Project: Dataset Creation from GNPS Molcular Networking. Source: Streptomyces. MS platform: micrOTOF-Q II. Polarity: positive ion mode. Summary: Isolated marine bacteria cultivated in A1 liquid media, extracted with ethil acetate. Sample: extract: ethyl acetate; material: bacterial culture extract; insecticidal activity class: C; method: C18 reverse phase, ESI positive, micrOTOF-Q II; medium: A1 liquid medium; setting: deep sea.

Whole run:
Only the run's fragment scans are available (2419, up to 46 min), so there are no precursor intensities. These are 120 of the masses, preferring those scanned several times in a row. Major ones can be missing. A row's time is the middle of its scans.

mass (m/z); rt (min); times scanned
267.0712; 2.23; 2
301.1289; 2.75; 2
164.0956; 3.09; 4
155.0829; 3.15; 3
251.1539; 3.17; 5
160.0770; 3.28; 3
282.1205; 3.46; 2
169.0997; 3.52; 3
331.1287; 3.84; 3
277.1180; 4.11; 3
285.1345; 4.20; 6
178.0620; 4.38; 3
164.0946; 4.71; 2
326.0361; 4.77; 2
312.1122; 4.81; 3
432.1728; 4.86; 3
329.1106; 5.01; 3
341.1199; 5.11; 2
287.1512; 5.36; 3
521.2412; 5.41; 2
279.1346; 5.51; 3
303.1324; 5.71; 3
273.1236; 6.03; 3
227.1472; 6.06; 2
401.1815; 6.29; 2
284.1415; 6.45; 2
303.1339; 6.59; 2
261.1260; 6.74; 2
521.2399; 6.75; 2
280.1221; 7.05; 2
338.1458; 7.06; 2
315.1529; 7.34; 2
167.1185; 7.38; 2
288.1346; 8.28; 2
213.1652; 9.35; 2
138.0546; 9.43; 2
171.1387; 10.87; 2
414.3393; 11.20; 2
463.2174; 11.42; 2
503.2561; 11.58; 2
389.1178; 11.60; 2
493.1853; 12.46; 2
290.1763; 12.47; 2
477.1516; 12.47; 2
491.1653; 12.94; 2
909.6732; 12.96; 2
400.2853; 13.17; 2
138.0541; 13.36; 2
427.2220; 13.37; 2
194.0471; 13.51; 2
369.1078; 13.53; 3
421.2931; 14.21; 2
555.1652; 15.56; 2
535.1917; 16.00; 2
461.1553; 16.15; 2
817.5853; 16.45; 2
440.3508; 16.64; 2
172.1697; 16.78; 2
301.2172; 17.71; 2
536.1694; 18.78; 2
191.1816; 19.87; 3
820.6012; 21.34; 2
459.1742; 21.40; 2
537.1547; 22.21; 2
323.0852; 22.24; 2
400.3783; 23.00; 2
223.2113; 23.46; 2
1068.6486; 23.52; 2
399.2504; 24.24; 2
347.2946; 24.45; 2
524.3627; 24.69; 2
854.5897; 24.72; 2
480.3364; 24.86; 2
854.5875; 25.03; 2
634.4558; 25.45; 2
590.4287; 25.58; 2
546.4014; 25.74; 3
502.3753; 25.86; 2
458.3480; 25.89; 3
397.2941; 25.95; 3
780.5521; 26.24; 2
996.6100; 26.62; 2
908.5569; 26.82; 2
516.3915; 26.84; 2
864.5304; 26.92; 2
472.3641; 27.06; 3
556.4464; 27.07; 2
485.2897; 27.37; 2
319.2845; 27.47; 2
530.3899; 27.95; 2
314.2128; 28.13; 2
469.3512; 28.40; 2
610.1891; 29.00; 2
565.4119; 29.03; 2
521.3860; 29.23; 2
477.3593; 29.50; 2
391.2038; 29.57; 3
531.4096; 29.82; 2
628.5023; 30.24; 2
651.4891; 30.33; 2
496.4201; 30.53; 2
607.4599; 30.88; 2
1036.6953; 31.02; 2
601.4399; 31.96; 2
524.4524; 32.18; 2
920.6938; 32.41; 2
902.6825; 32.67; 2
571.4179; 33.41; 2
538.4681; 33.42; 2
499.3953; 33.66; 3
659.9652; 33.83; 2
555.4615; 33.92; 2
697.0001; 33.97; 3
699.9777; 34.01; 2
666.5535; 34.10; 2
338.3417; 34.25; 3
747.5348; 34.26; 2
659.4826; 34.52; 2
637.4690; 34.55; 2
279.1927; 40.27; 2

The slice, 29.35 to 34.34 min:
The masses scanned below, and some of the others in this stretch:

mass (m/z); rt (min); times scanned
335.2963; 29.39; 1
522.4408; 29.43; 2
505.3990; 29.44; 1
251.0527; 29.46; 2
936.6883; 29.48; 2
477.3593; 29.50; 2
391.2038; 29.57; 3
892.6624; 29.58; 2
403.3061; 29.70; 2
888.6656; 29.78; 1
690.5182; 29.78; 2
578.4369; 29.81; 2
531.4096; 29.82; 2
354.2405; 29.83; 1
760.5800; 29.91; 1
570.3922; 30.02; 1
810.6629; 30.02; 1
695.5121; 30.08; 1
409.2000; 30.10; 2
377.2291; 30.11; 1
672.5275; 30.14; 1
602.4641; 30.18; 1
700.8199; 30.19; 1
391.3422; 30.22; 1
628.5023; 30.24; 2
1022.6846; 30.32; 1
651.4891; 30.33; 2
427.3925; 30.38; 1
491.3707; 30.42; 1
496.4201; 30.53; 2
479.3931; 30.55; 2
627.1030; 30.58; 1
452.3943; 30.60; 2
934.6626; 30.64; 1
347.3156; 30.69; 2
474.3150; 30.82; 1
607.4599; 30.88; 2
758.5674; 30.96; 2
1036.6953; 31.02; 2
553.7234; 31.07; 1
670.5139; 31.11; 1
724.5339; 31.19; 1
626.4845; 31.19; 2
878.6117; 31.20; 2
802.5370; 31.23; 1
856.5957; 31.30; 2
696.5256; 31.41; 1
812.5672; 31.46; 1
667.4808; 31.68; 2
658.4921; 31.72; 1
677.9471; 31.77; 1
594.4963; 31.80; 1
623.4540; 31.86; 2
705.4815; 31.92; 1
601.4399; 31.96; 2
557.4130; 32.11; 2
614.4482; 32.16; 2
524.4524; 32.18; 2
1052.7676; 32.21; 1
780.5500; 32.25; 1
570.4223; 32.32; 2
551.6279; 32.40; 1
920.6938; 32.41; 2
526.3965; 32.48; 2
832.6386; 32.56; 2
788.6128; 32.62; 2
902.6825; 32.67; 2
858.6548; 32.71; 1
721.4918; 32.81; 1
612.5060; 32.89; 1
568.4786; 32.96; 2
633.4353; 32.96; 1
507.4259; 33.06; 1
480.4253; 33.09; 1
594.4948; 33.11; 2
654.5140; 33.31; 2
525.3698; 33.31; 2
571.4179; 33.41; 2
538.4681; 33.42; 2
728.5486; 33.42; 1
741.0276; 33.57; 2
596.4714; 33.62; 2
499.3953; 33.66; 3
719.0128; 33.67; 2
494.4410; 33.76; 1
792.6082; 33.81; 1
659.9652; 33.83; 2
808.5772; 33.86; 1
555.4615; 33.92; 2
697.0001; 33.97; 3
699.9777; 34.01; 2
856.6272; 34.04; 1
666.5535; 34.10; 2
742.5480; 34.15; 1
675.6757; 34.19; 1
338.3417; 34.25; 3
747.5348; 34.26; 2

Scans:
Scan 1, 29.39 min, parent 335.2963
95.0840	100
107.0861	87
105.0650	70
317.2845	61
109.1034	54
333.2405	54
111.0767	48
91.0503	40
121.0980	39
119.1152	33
Ion formula probably C22H39O2+. Much of the strong signal is not assigned to this ion.

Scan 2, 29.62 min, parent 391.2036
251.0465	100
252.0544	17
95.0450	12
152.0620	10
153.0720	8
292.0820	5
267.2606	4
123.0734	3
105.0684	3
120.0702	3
Likely formula C22H31O4P ([M+H]+, ion C22H32O4P+). Confidence 0.93. Likely class: Organic phosphoric acids and derivatives.
Fragment ions: m/z 251.0465 C12H12O4P+

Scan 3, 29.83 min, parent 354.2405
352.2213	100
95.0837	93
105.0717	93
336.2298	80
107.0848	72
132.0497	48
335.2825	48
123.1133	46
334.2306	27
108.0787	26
Mass differences fit H2O to 336.2298, HF to 334.2306. Formula: undetermined. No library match.

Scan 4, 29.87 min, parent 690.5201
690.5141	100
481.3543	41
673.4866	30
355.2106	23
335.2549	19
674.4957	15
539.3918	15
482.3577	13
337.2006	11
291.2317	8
Ion formula probably C37H72NO10+. Confidence 0.51.
Fragment ions: m/z 690.5141 C37H72NO10+ precursor; m/z 673.4866 C37H69O10+ (NH3 lost); m/z 355.2106 C19H31O6+; m/z 337.2006 C19H29O5+; m/z 335.2549 C21H35O3+; m/z 291.2317 C19H31O2+

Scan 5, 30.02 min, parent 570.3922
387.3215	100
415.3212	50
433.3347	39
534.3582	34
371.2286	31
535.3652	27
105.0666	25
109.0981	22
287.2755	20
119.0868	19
Formula: undetermined. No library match.

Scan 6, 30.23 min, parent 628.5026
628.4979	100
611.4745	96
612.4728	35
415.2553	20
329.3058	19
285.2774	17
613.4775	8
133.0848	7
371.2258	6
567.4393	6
Ion formula probably C32H70NO10+. Confidence 0.81.
Fragment ions: m/z 628.4979 C32H70NO10+ precursor; m/z 611.4745 C32H67O10+ (NH3 lost); m/z 567.4393 C30H63O9+ (C2H7NO lost); m/z 415.2553 C18H39O10+; m/z 371.2258 C16H35O9+; m/z 285.2774 C18H37O2+; m/z 133.0848 C6H13O3+

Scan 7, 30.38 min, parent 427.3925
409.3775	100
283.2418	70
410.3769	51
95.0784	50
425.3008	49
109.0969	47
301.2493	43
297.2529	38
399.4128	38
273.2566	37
Mass differences fit H2O to 409.3775. Formula: undetermined. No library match.

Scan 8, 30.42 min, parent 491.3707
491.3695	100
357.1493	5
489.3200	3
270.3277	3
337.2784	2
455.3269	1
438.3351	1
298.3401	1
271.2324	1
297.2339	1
Formula: undetermined. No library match.

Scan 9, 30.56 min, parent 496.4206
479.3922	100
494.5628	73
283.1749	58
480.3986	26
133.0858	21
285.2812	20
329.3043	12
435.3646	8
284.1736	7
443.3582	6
Likely formula C26H54O7 ([M+NH4]+, ion C26H58NO7+). Confidence 0.75.
Structure candidates for C26H54O7 [M+NH4]+, most likely first: 3,6,9,12,15,18-Hexaoxadotriacontan-1-ol, CCCCCCCCCCCCCCOCCOCCOCCOCCOCCOCCO 0.48; not listed 0.52
Fragment ions: m/z 479.3922 C26H55O7+ (NH3 lost); m/z 435.3646 C24H51O6+ (C2H7NO lost); m/z 283.1749 C12H27O7+

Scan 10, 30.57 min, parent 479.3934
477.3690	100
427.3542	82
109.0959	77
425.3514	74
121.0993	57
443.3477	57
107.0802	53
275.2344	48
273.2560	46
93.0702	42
Comes out with scan 9, and together they fit one molecule, C26H54O7, as [M+NH4]+ there and [M+H]+ here. That would make the ion C26H55O7+.

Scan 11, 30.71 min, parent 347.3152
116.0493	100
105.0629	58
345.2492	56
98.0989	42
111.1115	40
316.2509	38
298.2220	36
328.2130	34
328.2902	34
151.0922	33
Ion formula probably C20H43O4+. This ion alone may not settle the call. Much of the strong signal is not assigned to this ion.

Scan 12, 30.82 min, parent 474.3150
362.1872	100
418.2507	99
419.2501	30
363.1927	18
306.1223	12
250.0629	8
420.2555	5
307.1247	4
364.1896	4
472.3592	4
Ion formula probably C28H45NO3P+. Confidence 0.53.
Structure candidates for C28H44NO3P [M+H]+, most likely first: CC(C)(C)c1ccc(OP(N)(=O)Oc2ccc(C(C)(C)C)cc2C(C)(C)C)c(C(C)(C)C)c1 (in silico) 0.13; not listed 0.87
Fragment ions: m/z 418.2507 C24H37NO3P+ (C4H8 lost); m/z 362.1872 C20H29NO3P+; m/z 306.1223 C16H21NO3P+

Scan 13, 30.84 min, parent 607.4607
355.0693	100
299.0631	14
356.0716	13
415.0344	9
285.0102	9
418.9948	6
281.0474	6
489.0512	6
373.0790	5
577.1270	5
Reads as siloxane background ion. Confidence 0.95.

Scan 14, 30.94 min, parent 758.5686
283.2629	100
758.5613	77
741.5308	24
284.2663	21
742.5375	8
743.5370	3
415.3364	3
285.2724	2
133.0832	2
Tentatively CCCCCCCCCCCCCCCC(=O)OCCOCCOCCOCCOCCOCCOCCOCCOCCOCCOCCO or a related isomer (C38H76O13, [M+NH4]+). Confidence 0.69.
Fragment ions: m/z 758.5613 C38H80NO13+ precursor; m/z 741.5308 C38H77O13+ (NH3 lost); m/z 283.2629 C18H35O2+

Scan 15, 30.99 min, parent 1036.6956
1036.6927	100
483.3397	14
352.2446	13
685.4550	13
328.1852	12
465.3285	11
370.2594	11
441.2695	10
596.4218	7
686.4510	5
Tentatively Pumilacidin B, CC(C)CCCCCCCCCC1CC(=O)NC(CCC(=O)O)C(=O)NC(CC(C)C)C(=O)NC(CC(C)C)C(=O)NC(CC(C)C)C(=O)NC(CC(=O)O)C(=O)NC(CC(C)C)C(=O)NC(C(C)C)C(=O)O1 or a related isomer (C53H93N7O13, [M+H]+). Confidence 0.51.

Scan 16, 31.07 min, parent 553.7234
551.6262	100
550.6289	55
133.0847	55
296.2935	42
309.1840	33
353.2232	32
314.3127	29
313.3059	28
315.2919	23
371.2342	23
Formula: undetermined. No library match.

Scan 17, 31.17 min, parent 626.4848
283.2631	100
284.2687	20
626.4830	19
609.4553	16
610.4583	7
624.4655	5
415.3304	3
[M+NH4]+ of C32H64O10; probably CCCCCCCCCCCCCCCC(=O)OCCOCCOCCOCCOCCOCCOCCOCCO or a near isomer. Confidence 0.73.
Fragment ions: m/z 626.4830 C32H68NO10+ precursor; m/z 609.4553 C32H65O10+ (NH3 lost); m/z 283.2631 C18H35O2+

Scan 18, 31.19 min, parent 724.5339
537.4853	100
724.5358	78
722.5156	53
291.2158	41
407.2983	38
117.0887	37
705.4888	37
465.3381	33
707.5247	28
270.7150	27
Tentative formulas, best first: C41H74NO9+, score 0.21. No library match.

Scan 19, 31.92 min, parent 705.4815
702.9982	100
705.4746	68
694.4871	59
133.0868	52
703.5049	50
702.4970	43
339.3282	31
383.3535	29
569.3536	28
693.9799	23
Formula: undetermined. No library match.

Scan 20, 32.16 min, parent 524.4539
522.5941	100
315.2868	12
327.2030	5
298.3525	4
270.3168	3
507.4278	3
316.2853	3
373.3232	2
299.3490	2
Ion formula probably C28H62NO7+. Much of the strong signal is not assigned to this ion.

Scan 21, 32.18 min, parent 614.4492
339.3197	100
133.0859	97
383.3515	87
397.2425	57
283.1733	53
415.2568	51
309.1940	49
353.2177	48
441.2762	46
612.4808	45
Ion formula probably C30H64NO11+.

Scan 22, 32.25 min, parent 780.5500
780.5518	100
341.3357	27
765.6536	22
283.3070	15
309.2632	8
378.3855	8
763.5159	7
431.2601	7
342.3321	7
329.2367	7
Mass differences fit NH3 to 763.5159. Formula: undetermined. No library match.

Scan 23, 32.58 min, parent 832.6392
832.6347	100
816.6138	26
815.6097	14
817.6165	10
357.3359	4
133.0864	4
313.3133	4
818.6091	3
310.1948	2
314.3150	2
Likely formula C42H86O14 ([M+NH4]+, ion C42H90NO14+).

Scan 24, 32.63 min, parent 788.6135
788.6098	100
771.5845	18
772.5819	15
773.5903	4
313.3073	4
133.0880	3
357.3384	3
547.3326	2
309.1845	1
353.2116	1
Ion formula probably C40H86NO13+. Confidence 0.77.
Fragment ions: m/z 788.6098 C40H86NO13+ precursor; m/z 772.5819 C39H82NO13+ (CH4 lost); m/z 771.5845 C40H83O13+ (NH3 lost); m/z 547.3326 C24H51O13+; m/z 313.3073 C20H41O2+; m/z 309.1845 C21H25O2+

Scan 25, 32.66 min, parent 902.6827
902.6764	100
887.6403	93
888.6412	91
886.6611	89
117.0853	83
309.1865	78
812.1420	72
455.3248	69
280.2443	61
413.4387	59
Formula: undetermined. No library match.

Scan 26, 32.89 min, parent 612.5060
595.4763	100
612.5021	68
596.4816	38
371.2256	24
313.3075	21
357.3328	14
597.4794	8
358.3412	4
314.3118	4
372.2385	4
Tentatively CCCCCCCCCCCCCCCCOCCOCCOCCOCCOCCOCCOCCOCCO or a related isomer (C32H66O9, [M+NH4]+). Confidence 0.57. Likely class: Organooxygen compounds.
Fragment ions: m/z 612.5021 C32H70NO9+ precursor; m/z 595.4763 C32H67O9+ (NH3 lost); m/z 371.2256 C16H35O9+; m/z 313.3075 C20H41O2+

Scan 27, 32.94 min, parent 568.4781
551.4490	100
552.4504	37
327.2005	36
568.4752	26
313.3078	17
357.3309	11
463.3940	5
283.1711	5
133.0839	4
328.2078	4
Composition C30H66NO8+; not identified further. Confidence 0.99.
Fragment ions: m/z 568.4752 C30H66NO8+ precursor; m/z 551.4490 C30H63O8+ (NH3 lost); m/z 463.3940 C26H55O6+; m/z 327.2005 C14H31O8+

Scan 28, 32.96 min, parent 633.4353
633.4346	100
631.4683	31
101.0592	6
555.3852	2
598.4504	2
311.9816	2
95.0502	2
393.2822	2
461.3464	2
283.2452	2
Appears at about the same time as scan 26, and the two masses fit one molecule, C32H66O9, as [M+NH4]+ there and [M+K]+ here. So this ion is probably C32H66KO9+.

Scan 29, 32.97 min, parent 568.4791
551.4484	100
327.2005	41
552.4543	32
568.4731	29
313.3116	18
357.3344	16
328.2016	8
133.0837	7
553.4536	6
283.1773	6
Tentatively CCCCCCCCCCCCCCCCOCCOCCOCCOCCOCCOCCOCCO or a related isomer (C30H62O8, [M+NH4]+). Confidence 0.52.
Fragment ions: m/z 568.4731 C30H66NO8+ precursor; m/z 551.4484 C30H63O8+ (NH3 lost); m/z 327.2005 C14H31O8+

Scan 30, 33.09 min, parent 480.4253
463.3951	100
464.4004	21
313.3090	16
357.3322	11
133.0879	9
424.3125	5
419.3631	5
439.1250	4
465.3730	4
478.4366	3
Likely formula C26H54O6 ([M+NH4]+, ion C26H58NO6+). Confidence 0.95.
Structure candidates for C26H54O6 [M+NH4]+, most likely first: 2-[2-[2-[2-(2-hexadecoxyethoxy)ethoxy]ethoxy]ethoxy]ethanol, CCCCCCCCCCCCCCCCOCCOCCOCCOCCOCCO 0.46; not listed 0.54
Fragment ions: m/z 463.3951 C26H55O6+ (NH3 lost)

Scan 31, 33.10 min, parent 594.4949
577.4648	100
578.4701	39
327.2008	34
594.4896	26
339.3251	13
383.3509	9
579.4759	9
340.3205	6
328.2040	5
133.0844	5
Tentatively CCCCCCCCC=CCCCCCCCCOCCOCCOCCOCCOCCOCCOCCO or a related isomer (C32H64O8, [M+NH4]+). Confidence 0.56.
Fragment ions: m/z 594.4896 C32H68NO8+ precursor; m/z 577.4648 C32H65O8+ (NH3 lost); m/z 327.2008 C14H31O8+

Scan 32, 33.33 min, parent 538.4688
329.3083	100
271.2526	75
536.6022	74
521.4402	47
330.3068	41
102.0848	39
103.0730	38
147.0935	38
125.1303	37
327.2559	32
Mass differences fit NH3 to 521.4402. Low-mass fragments fit 125.1303 C9H17+. Formula: undetermined. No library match.

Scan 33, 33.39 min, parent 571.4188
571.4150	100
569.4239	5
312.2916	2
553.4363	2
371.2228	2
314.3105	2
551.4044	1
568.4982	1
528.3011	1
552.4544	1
Ion formula probably C30H60NaO8+. This ion alone may not settle the call.

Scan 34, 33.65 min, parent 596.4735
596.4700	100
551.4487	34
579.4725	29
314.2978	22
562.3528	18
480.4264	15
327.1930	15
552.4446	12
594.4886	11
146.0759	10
Mass differences fit CH3NO to 551.4487. Formula: undetermined. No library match.

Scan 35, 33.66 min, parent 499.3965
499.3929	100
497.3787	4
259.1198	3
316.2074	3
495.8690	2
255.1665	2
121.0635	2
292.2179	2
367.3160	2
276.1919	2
Formula: undetermined. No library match.

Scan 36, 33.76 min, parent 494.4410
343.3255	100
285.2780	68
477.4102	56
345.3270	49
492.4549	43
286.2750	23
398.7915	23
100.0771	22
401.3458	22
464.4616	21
Mass differences fit NH3 to 477.4102. Low-mass fragments fit 100.0771 C5H10NO+. Formula: undetermined. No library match.

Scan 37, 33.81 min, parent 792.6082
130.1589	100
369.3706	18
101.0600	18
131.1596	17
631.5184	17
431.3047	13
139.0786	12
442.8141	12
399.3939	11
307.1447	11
Low-mass fragments fit 130.1589 C8H20N+. Formula: undetermined. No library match.

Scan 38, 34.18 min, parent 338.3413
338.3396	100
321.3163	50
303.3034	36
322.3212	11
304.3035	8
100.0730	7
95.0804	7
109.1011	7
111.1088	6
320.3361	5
Composition C22H44NO+; not identified further. Confidence 0.93.
Fragment ions: m/z 338.3396 C22H44NO+ precursor; m/z 321.3163 C22H41O+ (NH3 lost); m/z 303.3034 C22H39+ (H2O + NH3 lost); m/z 109.1011 C8H13+

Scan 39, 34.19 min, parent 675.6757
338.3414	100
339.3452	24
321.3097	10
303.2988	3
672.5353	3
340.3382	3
Composition C44H87N2O2+; not identified further. Confidence 0.98.
Fragment ions: m/z 338.3414 C22H44NO+

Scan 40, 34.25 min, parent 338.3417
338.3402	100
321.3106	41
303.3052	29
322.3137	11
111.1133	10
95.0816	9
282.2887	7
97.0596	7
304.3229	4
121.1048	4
Ion formula probably C22H44NO+. Confidence 0.87. Likely class: Fatty Acyls.
Fragment ions: m/z 338.3402 C22H44NO+ precursor; m/z 321.3106 C22H41O+ (NH3 lost); m/z 303.3052 C22H39+ (H2O + NH3 lost)

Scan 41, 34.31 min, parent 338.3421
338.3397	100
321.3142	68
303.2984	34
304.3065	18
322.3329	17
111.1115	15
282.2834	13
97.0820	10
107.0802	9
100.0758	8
Ion formula probably C22H44NO+.

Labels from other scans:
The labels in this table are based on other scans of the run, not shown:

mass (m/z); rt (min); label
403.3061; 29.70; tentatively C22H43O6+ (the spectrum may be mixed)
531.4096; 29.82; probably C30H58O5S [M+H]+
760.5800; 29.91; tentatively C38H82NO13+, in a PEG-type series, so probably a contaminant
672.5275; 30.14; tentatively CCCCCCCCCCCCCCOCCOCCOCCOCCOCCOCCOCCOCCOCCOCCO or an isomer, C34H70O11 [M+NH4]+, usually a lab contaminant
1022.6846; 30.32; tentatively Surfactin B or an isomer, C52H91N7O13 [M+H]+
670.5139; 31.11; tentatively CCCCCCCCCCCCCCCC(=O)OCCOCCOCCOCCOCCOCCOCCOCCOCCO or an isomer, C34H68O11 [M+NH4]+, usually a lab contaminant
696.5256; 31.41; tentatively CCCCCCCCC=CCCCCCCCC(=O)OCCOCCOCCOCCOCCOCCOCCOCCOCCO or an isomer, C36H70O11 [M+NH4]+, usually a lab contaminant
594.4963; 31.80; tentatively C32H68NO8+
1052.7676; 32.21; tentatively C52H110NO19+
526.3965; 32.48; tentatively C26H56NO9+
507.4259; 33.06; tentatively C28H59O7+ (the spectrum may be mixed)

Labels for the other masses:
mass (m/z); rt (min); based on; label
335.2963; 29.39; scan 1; tentatively C22H39O2+ (the spectrum may be mixed)
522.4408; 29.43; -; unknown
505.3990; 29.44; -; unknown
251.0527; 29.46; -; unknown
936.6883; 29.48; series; probably an ethoxylated polymer, in a series with steps of C2H4O
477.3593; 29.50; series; probably an ethoxylated polymer, in a series with steps of C2H4O
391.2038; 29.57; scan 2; probably C22H31O4P [M+H]+
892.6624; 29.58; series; probably an ethoxylated polymer, in a series with steps of C2H4O
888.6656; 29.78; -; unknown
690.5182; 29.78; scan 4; tentatively C37H72NO10+
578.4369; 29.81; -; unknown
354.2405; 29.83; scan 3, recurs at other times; unknown (perhaps background, or a peak's tail)
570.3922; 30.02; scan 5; unknown
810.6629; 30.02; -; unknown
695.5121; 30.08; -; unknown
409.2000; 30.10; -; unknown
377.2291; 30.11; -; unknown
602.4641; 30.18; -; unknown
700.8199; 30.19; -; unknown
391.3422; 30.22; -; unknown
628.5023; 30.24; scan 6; tentatively C32H70NO10+, in a PEG-type series, so probably a contaminant
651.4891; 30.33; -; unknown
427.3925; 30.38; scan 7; unknown
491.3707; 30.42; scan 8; unknown
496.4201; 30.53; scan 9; probably C26H54O7 [M+NH4]+, in a PEG-type series, so probably a contaminant
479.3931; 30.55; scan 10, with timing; probably [M+H]+ of the molecule that gives 496.4201 (C26H54O7), in a PEG-type series, so probably a contaminant
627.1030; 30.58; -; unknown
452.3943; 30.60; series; probably an ethoxylated polymer, in a series with steps of C2H4O
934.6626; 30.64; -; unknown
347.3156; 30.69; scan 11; tentatively C20H43O4+ (the spectrum may be mixed)
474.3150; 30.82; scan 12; tentatively C28H45NO3P+
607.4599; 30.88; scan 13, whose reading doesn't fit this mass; unknown
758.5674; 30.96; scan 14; tentatively CCCCCCCCCCCCCCCC(=O)OCCOCCOCCOCCOCCOCCOCCOCCOCCOCCOCCO or an isomer, C38H76O13 [M+NH4]+, usually a lab contaminant
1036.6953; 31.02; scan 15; tentatively Pumilacidin B or an isomer, C53H93N7O13 [M+H]+
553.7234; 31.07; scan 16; unknown
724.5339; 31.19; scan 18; unknown
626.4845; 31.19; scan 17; likely CCCCCCCCCCCCCCCC(=O)OCCOCCOCCOCCOCCOCCOCCOCCO or an isomer, C32H64O10 [M+NH4]+, usually a lab contaminant
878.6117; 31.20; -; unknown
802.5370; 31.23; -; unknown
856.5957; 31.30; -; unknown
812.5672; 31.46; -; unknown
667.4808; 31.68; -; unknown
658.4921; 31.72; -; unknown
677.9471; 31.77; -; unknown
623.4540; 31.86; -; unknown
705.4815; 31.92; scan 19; unknown
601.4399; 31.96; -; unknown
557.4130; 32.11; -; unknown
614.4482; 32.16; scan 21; tentatively C30H64NO11+
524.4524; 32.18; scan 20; tentatively C28H62NO7+ (the spectrum may be mixed), in a PEG-type series, so probably a contaminant
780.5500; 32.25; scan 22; unknown
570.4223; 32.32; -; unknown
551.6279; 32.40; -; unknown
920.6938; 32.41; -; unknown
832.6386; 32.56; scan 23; probably C42H86O14 [M+NH4]+
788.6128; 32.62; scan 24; tentatively C40H86NO13+
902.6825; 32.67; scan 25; unknown
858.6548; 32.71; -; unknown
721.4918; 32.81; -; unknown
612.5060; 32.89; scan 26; tentatively CCCCCCCCCCCCCCCCOCCOCCOCCOCCOCCOCCOCCOCCO or an isomer, C32H66O9 [M+NH4]+, usually a lab contaminant
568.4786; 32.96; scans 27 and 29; tentatively CCCCCCCCCCCCCCCCOCCOCCOCCOCCOCCOCCOCCO or an isomer, C30H62O8 [M+NH4]+, usually a lab contaminant
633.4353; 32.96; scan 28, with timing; probably [M+K]+ of the molecule that gives 612.5060 (tentatively CCCCCCCCCCCCCCCCOCCOCCOCCOCCOCCOCCOCCOCCO or an isomer), usually a lab contaminant
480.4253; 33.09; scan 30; probably C26H54O6 [M+NH4]+, in a PEG-type series, so probably a contaminant
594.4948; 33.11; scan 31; tentatively CCCCCCCCC=CCCCCCCCCOCCOCCOCCOCCOCCOCCOCCO or an isomer, C32H64O8 [M+NH4]+, usually a lab contaminant
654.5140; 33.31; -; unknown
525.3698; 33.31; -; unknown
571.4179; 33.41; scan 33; tentatively C30H60NaO8+
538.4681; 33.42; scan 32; unknown
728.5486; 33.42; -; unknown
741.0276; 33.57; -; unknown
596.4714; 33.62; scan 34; unknown
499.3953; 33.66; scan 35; unknown
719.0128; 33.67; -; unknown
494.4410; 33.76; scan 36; unknown
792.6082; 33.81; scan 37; unknown
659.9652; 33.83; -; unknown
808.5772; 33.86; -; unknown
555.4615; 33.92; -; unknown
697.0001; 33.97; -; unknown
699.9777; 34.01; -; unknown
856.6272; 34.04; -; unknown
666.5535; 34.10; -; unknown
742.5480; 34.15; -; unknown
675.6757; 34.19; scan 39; C44H87N2O2+
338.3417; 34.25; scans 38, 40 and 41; C22H44NO+
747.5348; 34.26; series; probably an ethoxylated polymer, in a series with steps of C2H4O

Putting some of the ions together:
- At 30.53 min, 2 masses probably come from one molecule, C26H54O7, in a PEG-type series, so probably a contaminant: 496.4201 [M+NH4]+ and 479.3931 [M+H]+.
- At 32.89 min, 2 masses probably come from one molecule, tentatively CCCCCCCCCCCCCCCCOCCOCCOCCOCCOCCOCCOCCOCCO or an isomer (C32H66O9), usually a lab contaminant: 612.5060 [M+NH4]+ and 633.4353 [M+K]+.